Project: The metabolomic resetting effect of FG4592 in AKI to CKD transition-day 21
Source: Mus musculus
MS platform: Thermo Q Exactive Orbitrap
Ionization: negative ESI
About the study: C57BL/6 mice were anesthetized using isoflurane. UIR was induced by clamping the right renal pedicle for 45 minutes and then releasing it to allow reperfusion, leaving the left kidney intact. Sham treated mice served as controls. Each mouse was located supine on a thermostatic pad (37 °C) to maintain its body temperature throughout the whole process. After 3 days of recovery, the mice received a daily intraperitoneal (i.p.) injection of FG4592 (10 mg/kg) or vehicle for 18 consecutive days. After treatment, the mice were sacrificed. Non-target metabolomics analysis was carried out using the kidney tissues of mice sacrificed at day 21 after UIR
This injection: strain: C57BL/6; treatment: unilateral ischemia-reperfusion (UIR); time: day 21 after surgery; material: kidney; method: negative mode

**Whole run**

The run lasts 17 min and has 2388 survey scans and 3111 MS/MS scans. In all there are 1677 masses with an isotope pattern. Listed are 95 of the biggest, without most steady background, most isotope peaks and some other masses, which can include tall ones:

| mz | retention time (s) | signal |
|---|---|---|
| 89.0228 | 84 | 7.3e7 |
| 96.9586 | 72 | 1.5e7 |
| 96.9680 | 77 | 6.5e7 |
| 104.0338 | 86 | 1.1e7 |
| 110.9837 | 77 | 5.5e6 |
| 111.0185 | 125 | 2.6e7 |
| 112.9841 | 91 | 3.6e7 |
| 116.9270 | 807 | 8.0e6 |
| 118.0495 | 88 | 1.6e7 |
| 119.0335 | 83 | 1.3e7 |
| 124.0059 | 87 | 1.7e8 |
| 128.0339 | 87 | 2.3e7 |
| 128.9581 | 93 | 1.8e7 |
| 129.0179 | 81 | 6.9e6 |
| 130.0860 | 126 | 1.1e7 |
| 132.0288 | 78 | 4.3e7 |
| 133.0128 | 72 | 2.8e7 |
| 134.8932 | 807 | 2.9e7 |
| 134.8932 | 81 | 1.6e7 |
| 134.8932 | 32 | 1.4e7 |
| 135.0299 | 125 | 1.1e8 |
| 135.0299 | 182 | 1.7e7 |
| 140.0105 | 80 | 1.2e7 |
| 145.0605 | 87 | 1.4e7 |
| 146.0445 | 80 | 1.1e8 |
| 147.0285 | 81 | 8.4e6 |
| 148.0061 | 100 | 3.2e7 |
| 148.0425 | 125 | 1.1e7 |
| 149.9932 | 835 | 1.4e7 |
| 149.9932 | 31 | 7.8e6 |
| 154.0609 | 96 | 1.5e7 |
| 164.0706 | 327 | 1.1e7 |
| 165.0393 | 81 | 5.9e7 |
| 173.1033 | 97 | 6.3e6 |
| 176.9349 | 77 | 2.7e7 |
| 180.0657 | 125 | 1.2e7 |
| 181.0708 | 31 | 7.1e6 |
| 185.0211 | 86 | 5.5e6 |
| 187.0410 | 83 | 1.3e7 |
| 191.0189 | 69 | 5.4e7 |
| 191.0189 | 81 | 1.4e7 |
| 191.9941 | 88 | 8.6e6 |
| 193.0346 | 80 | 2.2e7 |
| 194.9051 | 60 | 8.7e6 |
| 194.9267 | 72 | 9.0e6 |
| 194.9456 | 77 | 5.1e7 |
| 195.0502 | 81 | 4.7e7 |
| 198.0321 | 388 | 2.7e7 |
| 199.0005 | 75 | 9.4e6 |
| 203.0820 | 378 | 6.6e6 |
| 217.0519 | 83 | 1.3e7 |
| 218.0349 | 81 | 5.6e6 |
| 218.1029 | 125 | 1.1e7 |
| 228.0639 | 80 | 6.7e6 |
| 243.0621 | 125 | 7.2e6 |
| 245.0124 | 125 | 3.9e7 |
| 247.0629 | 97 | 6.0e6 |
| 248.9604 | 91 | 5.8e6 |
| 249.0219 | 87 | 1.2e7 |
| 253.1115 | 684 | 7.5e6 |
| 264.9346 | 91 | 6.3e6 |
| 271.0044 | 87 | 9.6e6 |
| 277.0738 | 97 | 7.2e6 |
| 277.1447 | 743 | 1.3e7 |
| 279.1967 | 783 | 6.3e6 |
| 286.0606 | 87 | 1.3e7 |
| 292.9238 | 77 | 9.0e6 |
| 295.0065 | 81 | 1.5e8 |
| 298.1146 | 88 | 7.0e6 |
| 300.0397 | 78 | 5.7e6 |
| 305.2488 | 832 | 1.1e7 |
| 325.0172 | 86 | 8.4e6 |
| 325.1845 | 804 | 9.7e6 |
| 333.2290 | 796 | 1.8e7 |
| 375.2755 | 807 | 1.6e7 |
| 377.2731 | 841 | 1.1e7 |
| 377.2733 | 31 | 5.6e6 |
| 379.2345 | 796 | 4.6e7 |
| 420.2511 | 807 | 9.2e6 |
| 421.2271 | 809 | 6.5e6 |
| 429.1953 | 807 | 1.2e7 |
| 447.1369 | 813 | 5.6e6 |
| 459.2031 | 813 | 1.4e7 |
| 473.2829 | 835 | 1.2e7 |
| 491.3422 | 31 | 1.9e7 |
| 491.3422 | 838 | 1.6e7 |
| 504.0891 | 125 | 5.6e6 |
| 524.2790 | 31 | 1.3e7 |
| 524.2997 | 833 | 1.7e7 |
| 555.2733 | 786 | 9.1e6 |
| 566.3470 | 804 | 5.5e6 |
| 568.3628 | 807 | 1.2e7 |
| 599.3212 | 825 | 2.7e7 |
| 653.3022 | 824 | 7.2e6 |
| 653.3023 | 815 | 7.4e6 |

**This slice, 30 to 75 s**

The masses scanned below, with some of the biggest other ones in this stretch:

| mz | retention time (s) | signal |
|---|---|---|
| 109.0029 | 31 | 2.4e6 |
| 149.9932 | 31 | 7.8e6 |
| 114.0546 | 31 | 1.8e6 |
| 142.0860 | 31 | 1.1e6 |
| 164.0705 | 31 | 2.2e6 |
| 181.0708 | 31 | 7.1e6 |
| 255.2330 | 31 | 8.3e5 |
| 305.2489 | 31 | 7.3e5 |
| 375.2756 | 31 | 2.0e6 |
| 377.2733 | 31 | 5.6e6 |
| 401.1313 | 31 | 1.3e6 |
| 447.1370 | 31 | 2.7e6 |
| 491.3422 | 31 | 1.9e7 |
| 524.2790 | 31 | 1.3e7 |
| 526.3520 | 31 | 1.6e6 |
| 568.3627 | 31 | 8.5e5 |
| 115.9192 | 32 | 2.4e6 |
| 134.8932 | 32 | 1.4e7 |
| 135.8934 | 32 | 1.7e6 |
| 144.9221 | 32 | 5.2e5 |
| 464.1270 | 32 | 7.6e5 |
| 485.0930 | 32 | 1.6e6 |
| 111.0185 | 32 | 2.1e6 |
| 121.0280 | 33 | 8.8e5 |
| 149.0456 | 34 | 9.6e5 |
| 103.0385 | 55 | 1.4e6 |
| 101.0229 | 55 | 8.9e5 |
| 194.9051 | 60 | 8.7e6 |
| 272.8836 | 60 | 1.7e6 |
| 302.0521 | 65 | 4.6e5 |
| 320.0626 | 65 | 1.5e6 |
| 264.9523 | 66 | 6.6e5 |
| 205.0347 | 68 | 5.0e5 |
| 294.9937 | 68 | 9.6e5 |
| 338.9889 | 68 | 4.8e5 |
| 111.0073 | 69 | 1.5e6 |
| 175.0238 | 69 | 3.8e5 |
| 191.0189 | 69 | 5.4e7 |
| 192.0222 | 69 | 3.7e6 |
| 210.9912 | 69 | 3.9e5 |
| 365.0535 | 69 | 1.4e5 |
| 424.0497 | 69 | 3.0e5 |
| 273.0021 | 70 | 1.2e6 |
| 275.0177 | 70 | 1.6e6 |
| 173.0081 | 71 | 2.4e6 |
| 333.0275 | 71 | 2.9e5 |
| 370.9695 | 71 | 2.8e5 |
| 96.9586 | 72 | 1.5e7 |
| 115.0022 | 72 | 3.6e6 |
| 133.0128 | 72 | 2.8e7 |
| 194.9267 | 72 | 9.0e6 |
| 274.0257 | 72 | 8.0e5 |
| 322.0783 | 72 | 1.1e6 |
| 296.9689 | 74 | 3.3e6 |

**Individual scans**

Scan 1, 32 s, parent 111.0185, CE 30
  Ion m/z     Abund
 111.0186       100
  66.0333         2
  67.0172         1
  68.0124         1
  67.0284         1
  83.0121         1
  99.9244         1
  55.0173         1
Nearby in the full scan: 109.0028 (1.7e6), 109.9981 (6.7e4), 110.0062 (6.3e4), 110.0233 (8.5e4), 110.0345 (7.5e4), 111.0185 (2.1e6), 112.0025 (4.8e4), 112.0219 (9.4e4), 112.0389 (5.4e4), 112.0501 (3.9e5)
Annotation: Likely formula C4H4N2O2 ([M-H]-, ion C4H3N2O2-).

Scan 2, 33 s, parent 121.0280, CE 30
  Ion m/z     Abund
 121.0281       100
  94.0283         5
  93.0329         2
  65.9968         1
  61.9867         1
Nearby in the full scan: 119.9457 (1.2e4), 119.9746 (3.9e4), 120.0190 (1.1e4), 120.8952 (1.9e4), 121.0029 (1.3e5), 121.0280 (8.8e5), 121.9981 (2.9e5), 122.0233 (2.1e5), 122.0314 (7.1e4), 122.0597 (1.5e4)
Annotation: Ion formula probably C7H5O2-.

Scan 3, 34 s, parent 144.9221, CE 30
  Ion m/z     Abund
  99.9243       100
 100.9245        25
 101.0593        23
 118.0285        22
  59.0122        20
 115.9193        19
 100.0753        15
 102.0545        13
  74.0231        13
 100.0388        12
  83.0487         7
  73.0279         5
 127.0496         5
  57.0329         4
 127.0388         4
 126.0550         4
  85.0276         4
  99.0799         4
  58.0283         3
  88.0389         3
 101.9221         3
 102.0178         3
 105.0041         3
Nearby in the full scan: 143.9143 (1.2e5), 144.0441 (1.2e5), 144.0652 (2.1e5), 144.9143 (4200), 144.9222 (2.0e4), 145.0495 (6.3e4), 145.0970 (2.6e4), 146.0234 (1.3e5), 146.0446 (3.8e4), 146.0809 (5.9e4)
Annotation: Unassigned. The spectrum may be mixed.

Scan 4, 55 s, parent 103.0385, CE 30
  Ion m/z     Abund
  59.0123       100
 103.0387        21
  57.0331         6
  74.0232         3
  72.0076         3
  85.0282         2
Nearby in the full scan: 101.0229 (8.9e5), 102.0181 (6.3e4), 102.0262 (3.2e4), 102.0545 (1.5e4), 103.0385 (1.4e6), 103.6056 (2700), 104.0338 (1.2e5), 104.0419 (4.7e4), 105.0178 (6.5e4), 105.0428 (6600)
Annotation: Small ions: 59.0123 C2H3O2-, 57.0331 C3H5O-.

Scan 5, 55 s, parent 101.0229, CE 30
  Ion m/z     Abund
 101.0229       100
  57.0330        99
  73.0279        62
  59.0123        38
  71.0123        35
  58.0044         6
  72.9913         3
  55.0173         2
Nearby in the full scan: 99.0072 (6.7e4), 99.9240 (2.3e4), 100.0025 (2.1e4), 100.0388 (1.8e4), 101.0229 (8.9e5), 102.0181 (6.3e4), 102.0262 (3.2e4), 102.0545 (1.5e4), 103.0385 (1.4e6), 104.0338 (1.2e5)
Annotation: Mass differences fit CO to 73.0279, CH2O to 71.0123, C2H2O to 59.0123, CO2 to 57.0330. Small ions: 73.0279 C3H5O2-, 71.0123 C3H3O2-, 59.0123 C2H3O2-, 57.0330 C3H5O-.

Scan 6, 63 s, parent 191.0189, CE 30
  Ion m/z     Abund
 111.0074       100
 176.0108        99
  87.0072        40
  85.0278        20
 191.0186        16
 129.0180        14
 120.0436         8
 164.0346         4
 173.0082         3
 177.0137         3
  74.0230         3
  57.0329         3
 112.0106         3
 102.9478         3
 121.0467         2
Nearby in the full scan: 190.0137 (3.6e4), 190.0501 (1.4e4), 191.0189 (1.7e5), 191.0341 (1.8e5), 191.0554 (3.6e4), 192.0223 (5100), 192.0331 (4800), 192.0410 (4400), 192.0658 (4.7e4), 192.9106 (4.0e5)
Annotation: The ion is C6H7O7-. Estimated probability 1.00.
Peaks:
- 191.0186 C6H7O7- (precursor)
- 129.0180 C5H5O4-
- 111.0074 C5H3O3-
- 87.0072 C3H3O3-
- 85.0278 C4H5O2-

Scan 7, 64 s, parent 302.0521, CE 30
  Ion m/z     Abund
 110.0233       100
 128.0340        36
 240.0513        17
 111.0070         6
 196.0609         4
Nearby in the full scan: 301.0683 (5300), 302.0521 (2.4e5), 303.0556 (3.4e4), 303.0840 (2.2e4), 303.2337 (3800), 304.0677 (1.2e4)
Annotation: Likely formula C11H13NO9 ([M-H]-, ion C11H12NO9-). Estimated probability 0.98.
Peaks:
- 196.0609 C9H10NO4-
- 128.0340 C5H6NO3-
- 111.0070 C5H3O3-
- 110.0233 C5H4NO2-
Candidates for C11H13NO9 [M-H]-, with the chance of each:
- O=C(O)CCC(C(=O)O)N1C(=O)CC(O)(CC(=O)O)C1=O, p=0.12
- O=C(O)C=C(CC(=O)NC(CCC(=O)O)C(=O)O)C(=O)O (in silico), p=0.11
- not listed, p=0.77

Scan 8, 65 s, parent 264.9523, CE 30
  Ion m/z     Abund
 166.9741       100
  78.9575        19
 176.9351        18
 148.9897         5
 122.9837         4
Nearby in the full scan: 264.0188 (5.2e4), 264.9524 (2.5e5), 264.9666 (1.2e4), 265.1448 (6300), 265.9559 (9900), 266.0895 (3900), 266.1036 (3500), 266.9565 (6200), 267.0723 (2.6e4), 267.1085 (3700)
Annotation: 2,3-bisphospho-D-glycerate, C3H8O10P2, [M-H]-, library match (level 2). SMILES O=C(O)C(COP(=O)(O)O)OP(=O)(O)O.
Peaks:
- 176.9351 H3O7P2-
- 166.9741 C3H4O6P-
- 78.9575 O3P- metaphosphate

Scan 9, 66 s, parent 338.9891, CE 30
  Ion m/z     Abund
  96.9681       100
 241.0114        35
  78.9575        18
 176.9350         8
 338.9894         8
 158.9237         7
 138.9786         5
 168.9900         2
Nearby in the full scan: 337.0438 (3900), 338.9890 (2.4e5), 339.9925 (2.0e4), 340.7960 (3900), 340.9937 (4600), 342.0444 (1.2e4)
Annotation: The ion is C6H13O12P2-. Estimated probability 1.00.
Peaks:
- 338.9894 C6H13O12P2- (precursor)
- 241.0114 C6H10O8P-
- 138.9786 C2H4O5P-
- 96.9681 H2O4P-
- 78.9575 O3P-

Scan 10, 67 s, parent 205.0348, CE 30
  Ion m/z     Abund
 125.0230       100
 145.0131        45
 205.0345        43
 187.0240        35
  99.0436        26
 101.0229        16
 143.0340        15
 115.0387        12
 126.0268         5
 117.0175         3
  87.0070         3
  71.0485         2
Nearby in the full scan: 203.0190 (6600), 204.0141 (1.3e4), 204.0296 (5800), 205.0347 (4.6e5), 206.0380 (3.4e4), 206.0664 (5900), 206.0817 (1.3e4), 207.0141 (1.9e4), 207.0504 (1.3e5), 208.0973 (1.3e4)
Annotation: The ion is C7H9O7-. Estimated probability 1.00.
Peaks:
- 205.0345 C7H9O7- (precursor)
- 187.0240 C7H7O6-
- 145.0131 C5H5O5-
- 143.0340 C6H7O4-
- 125.0230 C6H5O3-
- 115.0387 C5H7O3-
- 101.0229 C4H5O3-
- 99.0436 C5H7O2-

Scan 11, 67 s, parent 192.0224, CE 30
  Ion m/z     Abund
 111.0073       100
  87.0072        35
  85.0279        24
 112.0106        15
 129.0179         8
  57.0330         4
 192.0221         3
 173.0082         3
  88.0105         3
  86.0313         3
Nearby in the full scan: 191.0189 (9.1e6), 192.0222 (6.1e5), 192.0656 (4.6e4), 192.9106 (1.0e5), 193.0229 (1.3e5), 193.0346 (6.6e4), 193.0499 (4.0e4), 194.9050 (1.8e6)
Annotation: [M-H]- of C6H8O7; best candidate, uncertain: Citric acid, O=C(O)CC(O)(CC(=O)O)C(=O)O. The selected precursor is its M+1 isotope peak. Estimated probability 0.67.

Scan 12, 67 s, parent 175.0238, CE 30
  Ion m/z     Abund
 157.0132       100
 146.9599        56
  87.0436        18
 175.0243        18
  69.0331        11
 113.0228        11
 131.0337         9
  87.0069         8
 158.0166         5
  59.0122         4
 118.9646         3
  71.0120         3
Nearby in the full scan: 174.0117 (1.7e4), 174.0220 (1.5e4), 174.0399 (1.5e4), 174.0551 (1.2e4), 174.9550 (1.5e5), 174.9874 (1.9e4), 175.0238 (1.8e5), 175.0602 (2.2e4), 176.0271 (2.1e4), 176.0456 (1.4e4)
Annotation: Neutral formula C6H8O6 ([M-H]-); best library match Tricarballylic acid, SMILES O=C(O)CC(CC(=O)O)C(=O)O.
Peaks:
- 175.0243 C6H7O6- (precursor)
- 157.0132 C6H5O5-
- 131.0337 C5H7O4-
- 113.0228 C5H5O3-
- 87.0436 C4H7O2-
- 71.0120 C3H3O2-
- 69.0331 C4H5O-

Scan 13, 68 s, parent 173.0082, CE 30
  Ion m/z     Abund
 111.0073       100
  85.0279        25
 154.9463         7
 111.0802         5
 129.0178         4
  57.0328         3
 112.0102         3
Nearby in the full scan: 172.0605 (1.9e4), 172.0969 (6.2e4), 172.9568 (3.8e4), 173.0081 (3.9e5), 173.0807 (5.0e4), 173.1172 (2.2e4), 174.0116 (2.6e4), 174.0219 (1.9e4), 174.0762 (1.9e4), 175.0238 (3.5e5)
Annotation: Likely formula C6H6O6 ([M-H]-, ion C6H5O6-). Estimated probability 0.95.
Peaks:
- 129.0178 C5H5O4-
- 111.0073 C5H3O3-
- 85.0279 C4H5O2-

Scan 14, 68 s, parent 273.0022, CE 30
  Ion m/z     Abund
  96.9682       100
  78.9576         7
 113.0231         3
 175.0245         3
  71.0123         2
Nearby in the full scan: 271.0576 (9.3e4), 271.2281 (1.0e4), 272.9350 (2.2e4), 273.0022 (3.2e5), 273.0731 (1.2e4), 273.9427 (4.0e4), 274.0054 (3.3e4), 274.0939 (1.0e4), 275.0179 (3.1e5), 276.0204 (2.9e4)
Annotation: Likely formula C6H11O10P ([M-H]-, ion C6H10O10P-). Estimated probability 0.98.
Peaks:
- 96.9682 H2O4P-
- 78.9576 O3P-
Candidates for C6H11O10P [M-H]-, with the chance of each:
- glucuronic acid 1-phosphate, O=C(O)C1OC(OP(=O)(O)O)C(O)C(O)C1O, p=0.12
- 6-phospho-2-dehydro-gluconate, O=C(O)C(=O)C(O)C(O)C(O)COP(=O)(O)O, p=0.10
- 2,3,4-trihydroxy-6-oxo-5-phosphonooxyhexanoic acid, O=CC(OP(=O)(O)O)C(O)C(O)C(O)C(=O)O, p=0.06
- 4,5,6-trihydroxy-2-oxo-3-phosphonooxyhexanoic acid, O=C(O)C(=O)C(OP(=O)(O)O)C(O)C(O)CO, p=0.04
- not listed, p=0.68

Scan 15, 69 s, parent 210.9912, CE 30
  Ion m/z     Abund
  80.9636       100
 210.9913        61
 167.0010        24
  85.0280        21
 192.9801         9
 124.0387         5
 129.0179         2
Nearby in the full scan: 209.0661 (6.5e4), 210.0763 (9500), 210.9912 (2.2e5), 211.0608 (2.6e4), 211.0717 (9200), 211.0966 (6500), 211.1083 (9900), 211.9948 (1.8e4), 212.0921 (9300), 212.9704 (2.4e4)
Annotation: Likely formula C5H8O7S ([M-H]-, ion C5H7O7S-). Estimated probability 0.99.
Peaks:
- 210.9913 C5H7O7S- (precursor)
- 192.9801 C5H5O6S-
- 167.0010 C4H7O5S-
- 85.0280 C4H5O2-
- 80.9636 HO3S-
Candidates for C5H8O7S [M-H]-, with the chance of each:
- 2-(sulfomethyl)butanedioic acid, O=C(O)CC(CS(=O)(=O)O)C(=O)O, p=0.07
- 3-sulfopentanedioic acid, O=C(O)CC(CC(=O)O)S(=O)(=O)O, p=0.06
- not listed, p=0.87

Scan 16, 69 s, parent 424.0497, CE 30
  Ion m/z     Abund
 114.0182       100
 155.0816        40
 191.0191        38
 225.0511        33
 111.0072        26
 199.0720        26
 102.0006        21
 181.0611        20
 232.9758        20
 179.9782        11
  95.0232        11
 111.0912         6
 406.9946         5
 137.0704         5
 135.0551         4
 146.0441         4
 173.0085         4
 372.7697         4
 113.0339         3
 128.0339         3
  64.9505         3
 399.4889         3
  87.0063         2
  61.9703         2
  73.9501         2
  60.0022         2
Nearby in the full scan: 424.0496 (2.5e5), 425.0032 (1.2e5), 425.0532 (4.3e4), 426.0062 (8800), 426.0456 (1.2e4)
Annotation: Small ions: 114.0182 C4H4NO3-. Candidate ion formulas, none certain: C13H20N3O7P2S-, score 0.10.

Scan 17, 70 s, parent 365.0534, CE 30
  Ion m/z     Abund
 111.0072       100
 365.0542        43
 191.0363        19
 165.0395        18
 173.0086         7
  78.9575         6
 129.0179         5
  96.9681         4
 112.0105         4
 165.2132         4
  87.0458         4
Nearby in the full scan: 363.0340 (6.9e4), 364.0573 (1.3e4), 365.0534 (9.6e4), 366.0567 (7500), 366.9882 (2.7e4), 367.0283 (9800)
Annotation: Candidate ion formulas, none certain: C15H14N2O7P-, score 0.10.

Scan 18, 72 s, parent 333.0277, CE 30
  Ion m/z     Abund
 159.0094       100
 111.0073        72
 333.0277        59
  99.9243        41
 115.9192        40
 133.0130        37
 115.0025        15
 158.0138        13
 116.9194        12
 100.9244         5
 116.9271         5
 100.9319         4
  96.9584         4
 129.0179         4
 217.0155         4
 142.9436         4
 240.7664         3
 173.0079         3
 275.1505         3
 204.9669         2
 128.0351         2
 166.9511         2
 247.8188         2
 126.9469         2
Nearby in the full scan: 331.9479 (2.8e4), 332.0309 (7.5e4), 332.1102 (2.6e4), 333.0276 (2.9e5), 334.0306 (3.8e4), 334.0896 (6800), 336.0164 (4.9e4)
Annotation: Small ions: 115.0025 C4H3O4-, 111.0073 C5H3O3-.

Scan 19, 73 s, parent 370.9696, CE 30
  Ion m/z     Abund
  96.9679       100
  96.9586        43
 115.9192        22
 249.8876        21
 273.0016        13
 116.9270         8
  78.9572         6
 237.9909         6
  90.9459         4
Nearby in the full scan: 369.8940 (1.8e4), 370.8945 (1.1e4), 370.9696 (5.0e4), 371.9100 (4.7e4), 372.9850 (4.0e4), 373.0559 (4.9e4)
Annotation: Likely inorganic or metal-containing ion. Estimated probability 0.80.

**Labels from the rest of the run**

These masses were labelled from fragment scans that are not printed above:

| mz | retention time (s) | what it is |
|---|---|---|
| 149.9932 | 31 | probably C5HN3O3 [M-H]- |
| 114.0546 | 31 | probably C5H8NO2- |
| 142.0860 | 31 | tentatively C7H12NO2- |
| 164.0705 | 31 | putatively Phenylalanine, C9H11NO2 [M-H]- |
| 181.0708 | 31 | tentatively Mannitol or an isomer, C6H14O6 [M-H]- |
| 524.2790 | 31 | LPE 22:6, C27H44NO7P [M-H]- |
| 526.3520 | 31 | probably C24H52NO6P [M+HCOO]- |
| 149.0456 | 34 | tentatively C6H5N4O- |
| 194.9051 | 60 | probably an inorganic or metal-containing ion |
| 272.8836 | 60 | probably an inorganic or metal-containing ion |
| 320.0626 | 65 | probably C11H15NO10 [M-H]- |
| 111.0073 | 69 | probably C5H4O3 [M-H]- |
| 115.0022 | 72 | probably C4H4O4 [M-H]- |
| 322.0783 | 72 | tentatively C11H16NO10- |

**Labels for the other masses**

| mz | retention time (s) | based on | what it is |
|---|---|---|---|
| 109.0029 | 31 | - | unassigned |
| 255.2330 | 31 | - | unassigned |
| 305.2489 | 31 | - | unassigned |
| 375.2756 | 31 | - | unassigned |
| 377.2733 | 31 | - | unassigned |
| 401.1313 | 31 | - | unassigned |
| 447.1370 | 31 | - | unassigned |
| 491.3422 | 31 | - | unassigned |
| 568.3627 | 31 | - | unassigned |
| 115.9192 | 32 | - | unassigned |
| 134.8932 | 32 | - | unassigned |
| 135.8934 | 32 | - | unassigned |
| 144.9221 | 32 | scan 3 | unassigned |
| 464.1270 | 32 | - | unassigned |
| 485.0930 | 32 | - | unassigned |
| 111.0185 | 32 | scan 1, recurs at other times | probably C4H4N2O2 [M-H]- (perhaps background, or a peak's tail) |
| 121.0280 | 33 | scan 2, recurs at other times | tentatively C7H5O2- (perhaps background, or a peak's tail) |
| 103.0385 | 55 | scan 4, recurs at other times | unassigned (perhaps background, or a peak's tail) |
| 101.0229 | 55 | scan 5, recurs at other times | unassigned (perhaps background, or a peak's tail) |
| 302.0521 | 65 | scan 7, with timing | probably [M-H-H2O]- of the molecule that gives 320.0626 (C11H15NO10) |
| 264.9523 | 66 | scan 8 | putatively 2,3-bisphospho-D-glycerate, C3H8O10P2 [M-H]- |
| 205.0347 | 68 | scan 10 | C7H9O7- |
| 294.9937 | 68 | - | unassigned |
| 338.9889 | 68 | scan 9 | C6H13O12P2- |
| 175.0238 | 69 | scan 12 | putatively Tricarballylic acid, C6H8O6 [M-H]- |
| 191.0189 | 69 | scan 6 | C6H7O7- |
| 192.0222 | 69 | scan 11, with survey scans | probably an isotope peak of 191.0189 |
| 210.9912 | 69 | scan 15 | probably C5H8O7S [M-H]- |
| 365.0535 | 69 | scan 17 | unassigned |
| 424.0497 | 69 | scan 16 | unassigned |
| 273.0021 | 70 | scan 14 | probably C6H11O10P [M-H]- |
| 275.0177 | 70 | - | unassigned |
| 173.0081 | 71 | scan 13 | probably C6H6O6 [M-H]- |
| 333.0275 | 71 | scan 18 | unassigned |
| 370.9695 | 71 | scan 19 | probably an inorganic or metal-containing ion |
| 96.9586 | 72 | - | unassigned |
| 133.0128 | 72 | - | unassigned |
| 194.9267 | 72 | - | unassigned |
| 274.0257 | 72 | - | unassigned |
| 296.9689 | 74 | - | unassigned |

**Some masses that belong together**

- At 65 s, 2 masses probably come from one molecule, C11H15NO10: 320.0626 [M-H]- and 302.0521 [M-H-H2O]-.